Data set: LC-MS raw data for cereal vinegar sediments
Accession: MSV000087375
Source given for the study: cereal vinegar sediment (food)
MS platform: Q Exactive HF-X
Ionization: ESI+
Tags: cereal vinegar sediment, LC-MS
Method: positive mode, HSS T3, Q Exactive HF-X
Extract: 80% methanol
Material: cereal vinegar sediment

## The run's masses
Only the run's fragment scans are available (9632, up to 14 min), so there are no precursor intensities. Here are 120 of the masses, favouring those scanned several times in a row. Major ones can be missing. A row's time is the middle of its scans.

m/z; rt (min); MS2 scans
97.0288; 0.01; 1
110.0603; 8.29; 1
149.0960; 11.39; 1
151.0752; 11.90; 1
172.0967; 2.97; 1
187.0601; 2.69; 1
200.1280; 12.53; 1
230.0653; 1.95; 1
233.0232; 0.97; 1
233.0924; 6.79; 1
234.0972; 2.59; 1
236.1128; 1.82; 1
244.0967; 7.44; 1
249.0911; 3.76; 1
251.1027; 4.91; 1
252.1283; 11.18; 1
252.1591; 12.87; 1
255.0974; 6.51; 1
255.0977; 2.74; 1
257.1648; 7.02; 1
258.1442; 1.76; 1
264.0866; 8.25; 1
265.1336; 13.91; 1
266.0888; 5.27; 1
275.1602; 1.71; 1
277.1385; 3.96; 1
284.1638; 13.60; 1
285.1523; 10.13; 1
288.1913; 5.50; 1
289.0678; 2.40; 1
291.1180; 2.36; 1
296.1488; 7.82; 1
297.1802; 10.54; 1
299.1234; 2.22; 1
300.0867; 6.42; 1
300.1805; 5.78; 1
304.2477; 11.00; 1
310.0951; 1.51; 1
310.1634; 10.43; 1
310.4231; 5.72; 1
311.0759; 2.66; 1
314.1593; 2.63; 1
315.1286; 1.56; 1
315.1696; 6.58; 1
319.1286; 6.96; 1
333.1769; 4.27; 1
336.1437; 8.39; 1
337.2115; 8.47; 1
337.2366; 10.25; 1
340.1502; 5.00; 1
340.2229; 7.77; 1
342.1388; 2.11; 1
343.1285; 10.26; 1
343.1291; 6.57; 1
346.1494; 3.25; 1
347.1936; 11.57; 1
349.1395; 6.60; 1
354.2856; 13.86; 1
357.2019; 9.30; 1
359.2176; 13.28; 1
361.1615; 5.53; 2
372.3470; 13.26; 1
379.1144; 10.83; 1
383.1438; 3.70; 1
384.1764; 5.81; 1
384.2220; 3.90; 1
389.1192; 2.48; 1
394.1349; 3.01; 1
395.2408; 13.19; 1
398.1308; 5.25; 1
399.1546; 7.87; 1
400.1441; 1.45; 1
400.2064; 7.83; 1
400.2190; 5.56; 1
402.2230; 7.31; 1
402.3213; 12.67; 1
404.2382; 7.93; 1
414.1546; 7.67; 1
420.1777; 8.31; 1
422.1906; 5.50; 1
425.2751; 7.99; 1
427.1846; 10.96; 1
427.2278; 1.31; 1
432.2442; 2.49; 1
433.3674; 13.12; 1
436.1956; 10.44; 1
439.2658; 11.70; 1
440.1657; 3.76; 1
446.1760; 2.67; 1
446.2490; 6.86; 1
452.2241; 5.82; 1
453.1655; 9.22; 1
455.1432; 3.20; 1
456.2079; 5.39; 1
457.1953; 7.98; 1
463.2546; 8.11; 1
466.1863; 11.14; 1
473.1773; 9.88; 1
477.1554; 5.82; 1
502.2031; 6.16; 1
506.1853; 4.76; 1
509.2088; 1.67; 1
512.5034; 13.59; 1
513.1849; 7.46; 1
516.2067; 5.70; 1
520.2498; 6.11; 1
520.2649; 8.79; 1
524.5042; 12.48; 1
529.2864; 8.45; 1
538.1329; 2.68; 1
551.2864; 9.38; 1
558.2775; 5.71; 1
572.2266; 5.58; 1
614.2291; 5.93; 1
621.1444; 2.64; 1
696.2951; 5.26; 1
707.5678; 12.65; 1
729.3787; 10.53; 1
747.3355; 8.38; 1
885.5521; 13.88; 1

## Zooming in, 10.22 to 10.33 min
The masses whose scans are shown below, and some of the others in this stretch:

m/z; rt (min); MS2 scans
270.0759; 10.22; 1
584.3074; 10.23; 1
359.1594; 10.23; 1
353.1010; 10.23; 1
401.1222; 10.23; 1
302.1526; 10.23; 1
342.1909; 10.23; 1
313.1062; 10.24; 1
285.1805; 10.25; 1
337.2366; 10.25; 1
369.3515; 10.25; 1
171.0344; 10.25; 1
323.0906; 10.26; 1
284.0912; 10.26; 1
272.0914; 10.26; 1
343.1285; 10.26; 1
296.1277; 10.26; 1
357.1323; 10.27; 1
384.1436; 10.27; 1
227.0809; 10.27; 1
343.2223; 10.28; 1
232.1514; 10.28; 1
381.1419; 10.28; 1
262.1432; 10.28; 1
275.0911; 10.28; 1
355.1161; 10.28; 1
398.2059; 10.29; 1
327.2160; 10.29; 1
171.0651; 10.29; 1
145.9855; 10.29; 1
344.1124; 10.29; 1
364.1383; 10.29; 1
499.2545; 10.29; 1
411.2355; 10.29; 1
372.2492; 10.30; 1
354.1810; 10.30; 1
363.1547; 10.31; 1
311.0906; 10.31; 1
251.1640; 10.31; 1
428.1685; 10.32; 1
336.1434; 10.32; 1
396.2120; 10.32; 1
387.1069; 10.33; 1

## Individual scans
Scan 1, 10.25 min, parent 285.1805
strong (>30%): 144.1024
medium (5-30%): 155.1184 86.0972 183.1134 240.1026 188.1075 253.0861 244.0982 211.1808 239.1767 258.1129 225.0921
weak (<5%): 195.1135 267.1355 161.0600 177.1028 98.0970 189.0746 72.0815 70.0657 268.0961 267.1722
Composition C14H25N2O4+; not identified further.
Fragment ions:
  239.1767 = C13H23N2O2+
  211.1808 = C12H23N2O+
  195.1135 = C10H15N2O2+
  188.1075 = C12H14NO+
  183.1134 = C9H15N2O2+
  155.1184 = C8H15N2O+
  144.1024 = C7H14NO2+
  98.0970 = C6H12N+
  86.0972 = C5H12N+

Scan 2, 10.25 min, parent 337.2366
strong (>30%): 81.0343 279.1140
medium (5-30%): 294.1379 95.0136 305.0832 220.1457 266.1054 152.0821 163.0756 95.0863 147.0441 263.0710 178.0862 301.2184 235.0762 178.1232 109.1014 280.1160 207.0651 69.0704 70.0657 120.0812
C20H33O4+; most likely C20H32O4 as [M+H]+. No structure assigned.

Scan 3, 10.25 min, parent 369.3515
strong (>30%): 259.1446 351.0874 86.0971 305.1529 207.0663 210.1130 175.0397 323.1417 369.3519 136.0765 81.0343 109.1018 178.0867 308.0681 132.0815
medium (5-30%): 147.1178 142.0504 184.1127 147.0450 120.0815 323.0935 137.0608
Fragments with one fitting formula: 147.1178 C11H15+, 142.0504 C6H8NO3+, 137.0608 C8H9O2+, 136.0765 C8H10NO+, 132.0815 C9H10N+, 120.0815 C8H10N+, 109.1018 C8H13+, 86.0971 C5H12N+, 81.0343 C5H5O+.

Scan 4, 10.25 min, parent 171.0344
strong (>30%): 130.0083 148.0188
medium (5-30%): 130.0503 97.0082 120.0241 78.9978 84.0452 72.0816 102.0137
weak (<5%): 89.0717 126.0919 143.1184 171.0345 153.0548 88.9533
Fragments with one fitting formula: 84.0452 C4H6NO+.

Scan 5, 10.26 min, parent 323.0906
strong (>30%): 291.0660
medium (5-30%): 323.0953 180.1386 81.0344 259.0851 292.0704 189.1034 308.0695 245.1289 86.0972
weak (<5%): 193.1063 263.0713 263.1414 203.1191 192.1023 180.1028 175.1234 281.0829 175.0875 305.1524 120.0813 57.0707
Best ion formula, uncertain: C19H15O5+.
Fragment ions:
  323.0953 = C19H15O5+ (precursor)
  291.0660 = C18H11O4+
  263.0713 = C17H11O3+
  81.0344 = C5H5O+

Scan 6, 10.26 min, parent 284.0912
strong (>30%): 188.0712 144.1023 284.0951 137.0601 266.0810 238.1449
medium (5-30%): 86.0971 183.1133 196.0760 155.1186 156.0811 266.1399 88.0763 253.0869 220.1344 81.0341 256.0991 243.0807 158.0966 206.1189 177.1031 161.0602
Neutral losses: H2O to 266.0810. Ranked ion formulas (unconfirmed): C16H14NO4+, score 0.92. The first would be C16H13NO4 as [M+H]+. Under C16H14NO4+: peaks explained: 196.0760 C13H10NO+, 188.0712 C11H10NO2+, 161.0602 C10H9O2+, 156.0811 C11H10N+, 137.0601 C8H9O2+, 81.0341 C5H5O+.

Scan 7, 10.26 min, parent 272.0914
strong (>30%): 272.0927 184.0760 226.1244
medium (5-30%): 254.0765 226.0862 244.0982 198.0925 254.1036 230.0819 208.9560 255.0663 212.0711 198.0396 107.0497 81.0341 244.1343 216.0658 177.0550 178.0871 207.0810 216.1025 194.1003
Neutral losses: CO to 244.0982, C2H2O to 230.0819, CH2O2 to 226.0862, C2H2O3 to 198.0925. Fragments with one fitting formula: 107.0497 C7H7O+, 81.0341 C5H5O+.

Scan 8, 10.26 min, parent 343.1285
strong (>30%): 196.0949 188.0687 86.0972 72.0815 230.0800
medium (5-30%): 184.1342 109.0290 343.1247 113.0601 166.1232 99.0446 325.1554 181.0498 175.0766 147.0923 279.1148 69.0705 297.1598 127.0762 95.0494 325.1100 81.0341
Best ion formula, uncertain: C18H19N2O5+. Another ion of the same compound would help confirm this.
Fragment ions:
  279.1148 = C17H15N2O2+
  181.0498 = C9H9O4+
  175.0766 = C11H11O2+
  147.0923 = C9H11N2+
  127.0762 = C7H11O2+
  113.0601 = C6H9O2+
  109.0290 = C6H5O2+
  99.0446 = C5H7O2+
  95.0494 = C6H7O+
  86.0972 = C5H12N+
  81.0341 = C5H5O+
  72.0815 = C4H10N+
  69.0705 = C5H9+

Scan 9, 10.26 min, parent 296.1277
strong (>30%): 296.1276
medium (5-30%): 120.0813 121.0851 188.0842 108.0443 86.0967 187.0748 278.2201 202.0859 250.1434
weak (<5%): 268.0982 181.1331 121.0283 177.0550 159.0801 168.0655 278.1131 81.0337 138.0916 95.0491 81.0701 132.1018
Neutral losses: C2H4 to 268.0982. Fragments with one fitting formula: 138.0916 C8H12NO+, 120.0813 C8H10N+, 95.0491 C6H7O+, 86.0967 C5H12N+, 81.0701 C6H9+, 81.0337 C5H5O+.

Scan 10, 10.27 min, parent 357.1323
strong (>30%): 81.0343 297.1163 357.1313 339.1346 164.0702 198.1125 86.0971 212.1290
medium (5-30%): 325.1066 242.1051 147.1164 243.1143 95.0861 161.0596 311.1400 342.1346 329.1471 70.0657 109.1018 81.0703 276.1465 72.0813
Neutral losses: CH4O to 325.1066. Fragments with one fitting formula: 109.1018 C8H13+, 95.0861 C7H11+, 86.0971 C5H12N+, 81.0703 C6H9+, 81.0343 C5H5O+, 72.0813 C4H10N+, 70.0657 C4H8N+.

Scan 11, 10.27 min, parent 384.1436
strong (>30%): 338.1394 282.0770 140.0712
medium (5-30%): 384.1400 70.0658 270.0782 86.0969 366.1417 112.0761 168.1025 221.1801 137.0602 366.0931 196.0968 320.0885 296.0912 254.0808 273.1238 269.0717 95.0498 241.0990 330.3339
Neutral losses: CH2O2 to 338.1394. Fragments with one fitting formula: 140.0712 C7H10NO2+, 112.0761 C6H10NO+, 95.0498 C6H7O+, 86.0969 C5H12N+, 70.0658 C4H8N+.

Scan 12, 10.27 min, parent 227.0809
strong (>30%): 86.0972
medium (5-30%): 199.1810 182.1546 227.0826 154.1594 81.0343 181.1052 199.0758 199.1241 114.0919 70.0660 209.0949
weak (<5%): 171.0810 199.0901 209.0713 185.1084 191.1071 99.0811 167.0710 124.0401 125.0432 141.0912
Fragments with one fitting formula: 114.0919 C6H12NO+, 86.0972 C5H12N+, 81.0343 C5H5O+.

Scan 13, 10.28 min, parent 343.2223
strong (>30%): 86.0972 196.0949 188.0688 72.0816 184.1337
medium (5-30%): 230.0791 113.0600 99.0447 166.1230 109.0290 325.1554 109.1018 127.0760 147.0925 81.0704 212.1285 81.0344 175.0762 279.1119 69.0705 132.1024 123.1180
C17H31N2O5+; most likely C17H30N2O5 as [M+H]+. No structure assigned. Likely class: Carboxylic acids and derivatives.
Fragment ions:
  212.1285 = C11H18NO3+
  184.1337 = C10H18NO2+
  175.0762 = C11H11O2+
  166.1230 = C10H16NO+
  147.0925 = C9H11N2+
  132.1024 = C6H14NO2+
  127.0760 = C7H11O2+
  123.1180 = C9H15+
  113.0600 = C6H9O2+
  109.1018 = C8H13+
  109.0290 = C6H5O2+
  99.0447 = C5H7O2+
  86.0972 = C5H12N+
  81.0704 = C6H9+
  81.0344 = C5H5O+
  72.0816 = C4H10N+
  69.0705 = C5H9+

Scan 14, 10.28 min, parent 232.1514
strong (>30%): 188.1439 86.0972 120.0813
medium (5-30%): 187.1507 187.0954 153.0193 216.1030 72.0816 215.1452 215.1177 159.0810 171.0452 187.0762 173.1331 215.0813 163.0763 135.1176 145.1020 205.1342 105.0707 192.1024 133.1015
Neutral losses: C2H7N to 187.0954.

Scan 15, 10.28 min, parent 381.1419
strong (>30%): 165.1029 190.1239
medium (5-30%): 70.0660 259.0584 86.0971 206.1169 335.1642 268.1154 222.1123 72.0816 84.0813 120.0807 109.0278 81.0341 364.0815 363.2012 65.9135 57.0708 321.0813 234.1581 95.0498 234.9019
Best ion formula, uncertain: C19H22N2NaO5+. Another ion of the same compound would help confirm this.
Fragment ions:
  259.0584 = C12H12NaO5+
  206.1169 = C10H17NNaO2+
  190.1239 = C12H16NO+
  165.1029 = C9H13N2O+
  120.0807 = C8H10N+
  95.0498 = C6H7O+
  86.0971 = C5H12N+
  84.0813 = C5H10N+
  81.0341 = C5H5O+
  72.0816 = C4H10N+
  70.0660 = C4H8N+
  57.0708 = C4H9+

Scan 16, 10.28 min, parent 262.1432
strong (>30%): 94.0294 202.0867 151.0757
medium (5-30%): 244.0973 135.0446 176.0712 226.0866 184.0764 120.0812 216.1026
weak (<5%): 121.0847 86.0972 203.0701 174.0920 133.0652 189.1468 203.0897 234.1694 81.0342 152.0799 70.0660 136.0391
Composition C15H20NO3+; not identified further.
Fragment ions:
  216.1026 = C13H14NO2+
  202.0867 = C12H12NO2+
  184.0764 = C12H10NO+
  176.0712 = C10H10NO2+
  151.0757 = C9H11O2+
  135.0446 = C8H7O2+
  120.0812 = C8H10N+
  94.0294 = C5H4NO+
  86.0972 = C5H12N+

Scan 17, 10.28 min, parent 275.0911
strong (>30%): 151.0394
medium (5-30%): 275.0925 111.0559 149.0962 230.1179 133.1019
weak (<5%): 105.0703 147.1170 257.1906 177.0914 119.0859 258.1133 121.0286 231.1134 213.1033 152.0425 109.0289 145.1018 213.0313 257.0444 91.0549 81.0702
C15H15O5+; most likely C15H14O5 as [M+H]+. No structure assigned.
Fragment ions:
  275.0925 = C15H15O5+ (precursor)
  177.0914 = C11H13O2+
  151.0394 = C8H7O3+
  119.0859 = C9H11+
  105.0703 = C8H9+

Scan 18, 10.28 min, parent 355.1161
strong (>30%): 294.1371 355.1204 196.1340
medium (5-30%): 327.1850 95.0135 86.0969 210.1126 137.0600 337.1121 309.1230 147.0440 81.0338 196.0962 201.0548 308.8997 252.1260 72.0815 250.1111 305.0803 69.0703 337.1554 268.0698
Fragments with one fitting formula: 95.0135 C5H3O2+, 86.0969 C5H12N+, 81.0338 C5H5O+, 72.0815 C4H10N+, 69.0703 C5H9+.

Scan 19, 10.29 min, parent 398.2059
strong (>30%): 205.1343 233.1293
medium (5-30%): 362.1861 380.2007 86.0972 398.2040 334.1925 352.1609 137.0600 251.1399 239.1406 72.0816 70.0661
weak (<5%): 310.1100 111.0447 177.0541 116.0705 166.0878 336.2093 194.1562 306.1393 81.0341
C22H28N3O4+; most likely C22H27N3O4 as [M+H]+. No structure assigned.
Fragment ions:
  334.1925 = C21H24N3O+
  251.1399 = C13H19N2O3+
  239.1406 = C12H19N2O3+
  233.1293 = C13H17N2O2+
  205.1343 = C12H17N2O+
  166.0878 = C9H12NO2+
  137.0600 = C8H9O2+
  116.0705 = C5H10NO2+
  111.0447 = C6H7O2+
  86.0972 = C5H12N+
  72.0816 = C4H10N+
  70.0661 = C4H8N+

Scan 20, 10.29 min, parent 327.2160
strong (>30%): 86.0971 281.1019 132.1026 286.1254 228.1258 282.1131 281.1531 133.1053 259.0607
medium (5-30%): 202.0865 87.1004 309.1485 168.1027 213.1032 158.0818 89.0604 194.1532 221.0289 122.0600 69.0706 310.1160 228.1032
Fragments with one fitting formula: 132.1026 C6H14NO2+, 89.0604 C4H9O2+, 86.0971 C5H12N+, 69.0706 C5H9+.

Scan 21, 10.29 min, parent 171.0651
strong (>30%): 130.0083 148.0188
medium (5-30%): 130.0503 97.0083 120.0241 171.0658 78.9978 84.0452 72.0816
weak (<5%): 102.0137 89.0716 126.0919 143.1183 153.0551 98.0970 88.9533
Best ion formula, uncertain: C8H11O4+. Much of the strong signal is not assigned to this ion.

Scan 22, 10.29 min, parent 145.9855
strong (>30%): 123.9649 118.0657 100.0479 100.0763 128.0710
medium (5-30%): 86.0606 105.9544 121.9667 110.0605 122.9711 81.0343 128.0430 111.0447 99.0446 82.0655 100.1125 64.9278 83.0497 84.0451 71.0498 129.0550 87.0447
No confident match or formula.

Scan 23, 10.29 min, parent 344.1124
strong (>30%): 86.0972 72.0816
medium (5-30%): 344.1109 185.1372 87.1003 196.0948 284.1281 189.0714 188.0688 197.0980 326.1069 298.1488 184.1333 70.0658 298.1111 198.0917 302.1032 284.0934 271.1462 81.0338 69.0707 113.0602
Best ion formula, uncertain: C18H18NO6+.

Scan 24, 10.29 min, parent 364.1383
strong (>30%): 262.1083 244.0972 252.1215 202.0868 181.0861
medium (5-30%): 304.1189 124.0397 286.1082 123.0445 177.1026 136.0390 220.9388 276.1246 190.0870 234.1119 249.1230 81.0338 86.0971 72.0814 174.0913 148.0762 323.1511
Best ion formula, uncertain: C18H22NO7+.
Candidates for C18H21NO7 [M+H]+, with the chance of each:
  CC(=O)OCC(OC(C)=O)C1COC(c2cccc(OC(C)=O)c2C)=N1, p=0.13
  Spirostaphylotrichin M diacetat (4R*,5S), C=C1C(OC(C)=O)C2(C(=O)N1OC)C1OC(C=C1OC(C)=O)C2C=CC, p=0.08
  not listed, p=0.79
Fragment ions:
  304.1189 = C16H18NO5+
  286.1082 = C16H16NO4+
  276.1246 = C15H18NO4+
  262.1083 = C14H16NO4+
  244.0972 = C14H14NO3+
  202.0868 = C12H12NO2+
  190.0870 = C11H12NO2+
  181.0861 = C10H13O3+
  174.0913 = C11H12NO+
  148.0762 = C9H10NO+
  136.0390 = C7H6NO2+
  124.0397 = C6H6NO2+
  123.0445 = C7H7O2+
  86.0971 = C5H12N+
  81.0338 = C5H5O+
  72.0814 = C4H10N+

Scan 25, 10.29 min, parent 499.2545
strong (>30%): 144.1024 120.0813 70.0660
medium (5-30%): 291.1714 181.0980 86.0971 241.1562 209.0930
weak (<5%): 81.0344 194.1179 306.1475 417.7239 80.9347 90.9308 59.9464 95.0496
C26H35N4O6+; most likely C26H34N4O6 as [M+H]+. No structure assigned.
Candidates for C26H34N4O6 [M+H]+, with the chance of each:
  CCOC(=O)C1CCCN1C(=O)C(Cc1ccccc1)NC(=O)C1CCCN1C(=O)C1CCC(=O)N1 (in silico), p=0.13
  not listed, p=0.87
Fragment ions:
  291.1714 = C16H23N2O3+
  241.1562 = C12H21N2O3+
  209.0930 = C10H13N2O3+
  194.1179 = C11H16NO2+
  181.0980 = C9H13N2O2+
  144.1024 = C7H14NO2+
  120.0813 = C8H10N+
  86.0971 = C5H12N+
  81.0344 = C5H5O+
  70.0660 = C4H8N+

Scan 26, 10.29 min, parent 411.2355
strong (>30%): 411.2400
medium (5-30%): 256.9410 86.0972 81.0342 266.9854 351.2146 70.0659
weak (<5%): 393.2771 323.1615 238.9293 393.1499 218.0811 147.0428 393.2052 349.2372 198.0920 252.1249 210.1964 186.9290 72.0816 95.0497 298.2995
Fragments with one fitting formula: 95.0497 C6H7O+, 86.0972 C5H12N+, 81.0342 C5H5O+, 72.0816 C4H10N+, 70.0659 C4H8N+.

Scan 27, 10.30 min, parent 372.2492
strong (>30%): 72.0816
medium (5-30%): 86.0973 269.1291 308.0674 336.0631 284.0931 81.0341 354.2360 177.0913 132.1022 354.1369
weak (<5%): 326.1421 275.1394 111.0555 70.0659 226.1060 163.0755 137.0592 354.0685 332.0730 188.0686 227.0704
Best ion formula, uncertain: C18H34N3O5+.
Fragment ions:
  177.0913 = C11H13O2+
  163.0755 = C10H11O2+
  132.1022 = C6H14NO2+
  111.0555 = C5H7N2O+
  86.0973 = C5H12N+
  81.0341 = C5H5O+
  72.0816 = C4H10N+
  70.0659 = C4H8N+

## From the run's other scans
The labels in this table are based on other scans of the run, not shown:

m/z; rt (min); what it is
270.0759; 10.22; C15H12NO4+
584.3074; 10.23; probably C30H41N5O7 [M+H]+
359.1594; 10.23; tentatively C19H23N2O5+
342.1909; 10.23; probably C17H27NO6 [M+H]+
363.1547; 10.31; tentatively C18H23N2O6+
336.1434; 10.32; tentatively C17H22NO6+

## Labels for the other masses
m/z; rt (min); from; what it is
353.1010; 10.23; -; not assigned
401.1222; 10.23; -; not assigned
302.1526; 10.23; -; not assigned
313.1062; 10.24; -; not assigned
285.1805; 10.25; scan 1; C14H25N2O4+
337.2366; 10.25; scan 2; probably C20H32O4 [M+H]+
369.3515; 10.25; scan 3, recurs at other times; not assigned (perhaps background, or a peak's tail)
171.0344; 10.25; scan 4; not assigned
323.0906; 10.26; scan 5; tentatively C19H15O5+
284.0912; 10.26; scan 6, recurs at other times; not assigned (perhaps background, or a peak's tail)
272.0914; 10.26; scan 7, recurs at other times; not assigned (perhaps background, or a peak's tail)
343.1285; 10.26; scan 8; tentatively C18H19N2O5+
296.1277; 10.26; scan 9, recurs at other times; not assigned (perhaps background, or a peak's tail)
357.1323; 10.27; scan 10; not assigned
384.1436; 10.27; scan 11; not assigned
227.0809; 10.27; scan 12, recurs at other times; not assigned (perhaps background, or a peak's tail)
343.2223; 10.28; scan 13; probably C17H30N2O5 [M+H]+
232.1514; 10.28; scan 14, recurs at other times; not assigned (perhaps background, or a peak's tail)
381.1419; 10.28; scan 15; tentatively C19H22N2NaO5+
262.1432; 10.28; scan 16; C15H20NO3+
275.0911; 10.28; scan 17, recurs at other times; probably C15H14O5 [M+H]+ (perhaps background, or a peak's tail)
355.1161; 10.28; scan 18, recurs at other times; not assigned (perhaps background, or a peak's tail)
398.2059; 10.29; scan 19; probably C22H27N3O4 [M+H]+
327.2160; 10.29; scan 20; not assigned
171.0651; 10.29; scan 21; tentatively C8H11O4+ (the spectrum may be mixed)
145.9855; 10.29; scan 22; not assigned
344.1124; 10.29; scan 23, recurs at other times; tentatively C18H18NO6+ (perhaps background, or a peak's tail)
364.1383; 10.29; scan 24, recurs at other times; tentatively C18H22NO7+ (perhaps background, or a peak's tail)
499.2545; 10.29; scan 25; probably C26H34N4O6 [M+H]+
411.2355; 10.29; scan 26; not assigned
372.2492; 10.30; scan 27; tentatively C18H34N3O5+
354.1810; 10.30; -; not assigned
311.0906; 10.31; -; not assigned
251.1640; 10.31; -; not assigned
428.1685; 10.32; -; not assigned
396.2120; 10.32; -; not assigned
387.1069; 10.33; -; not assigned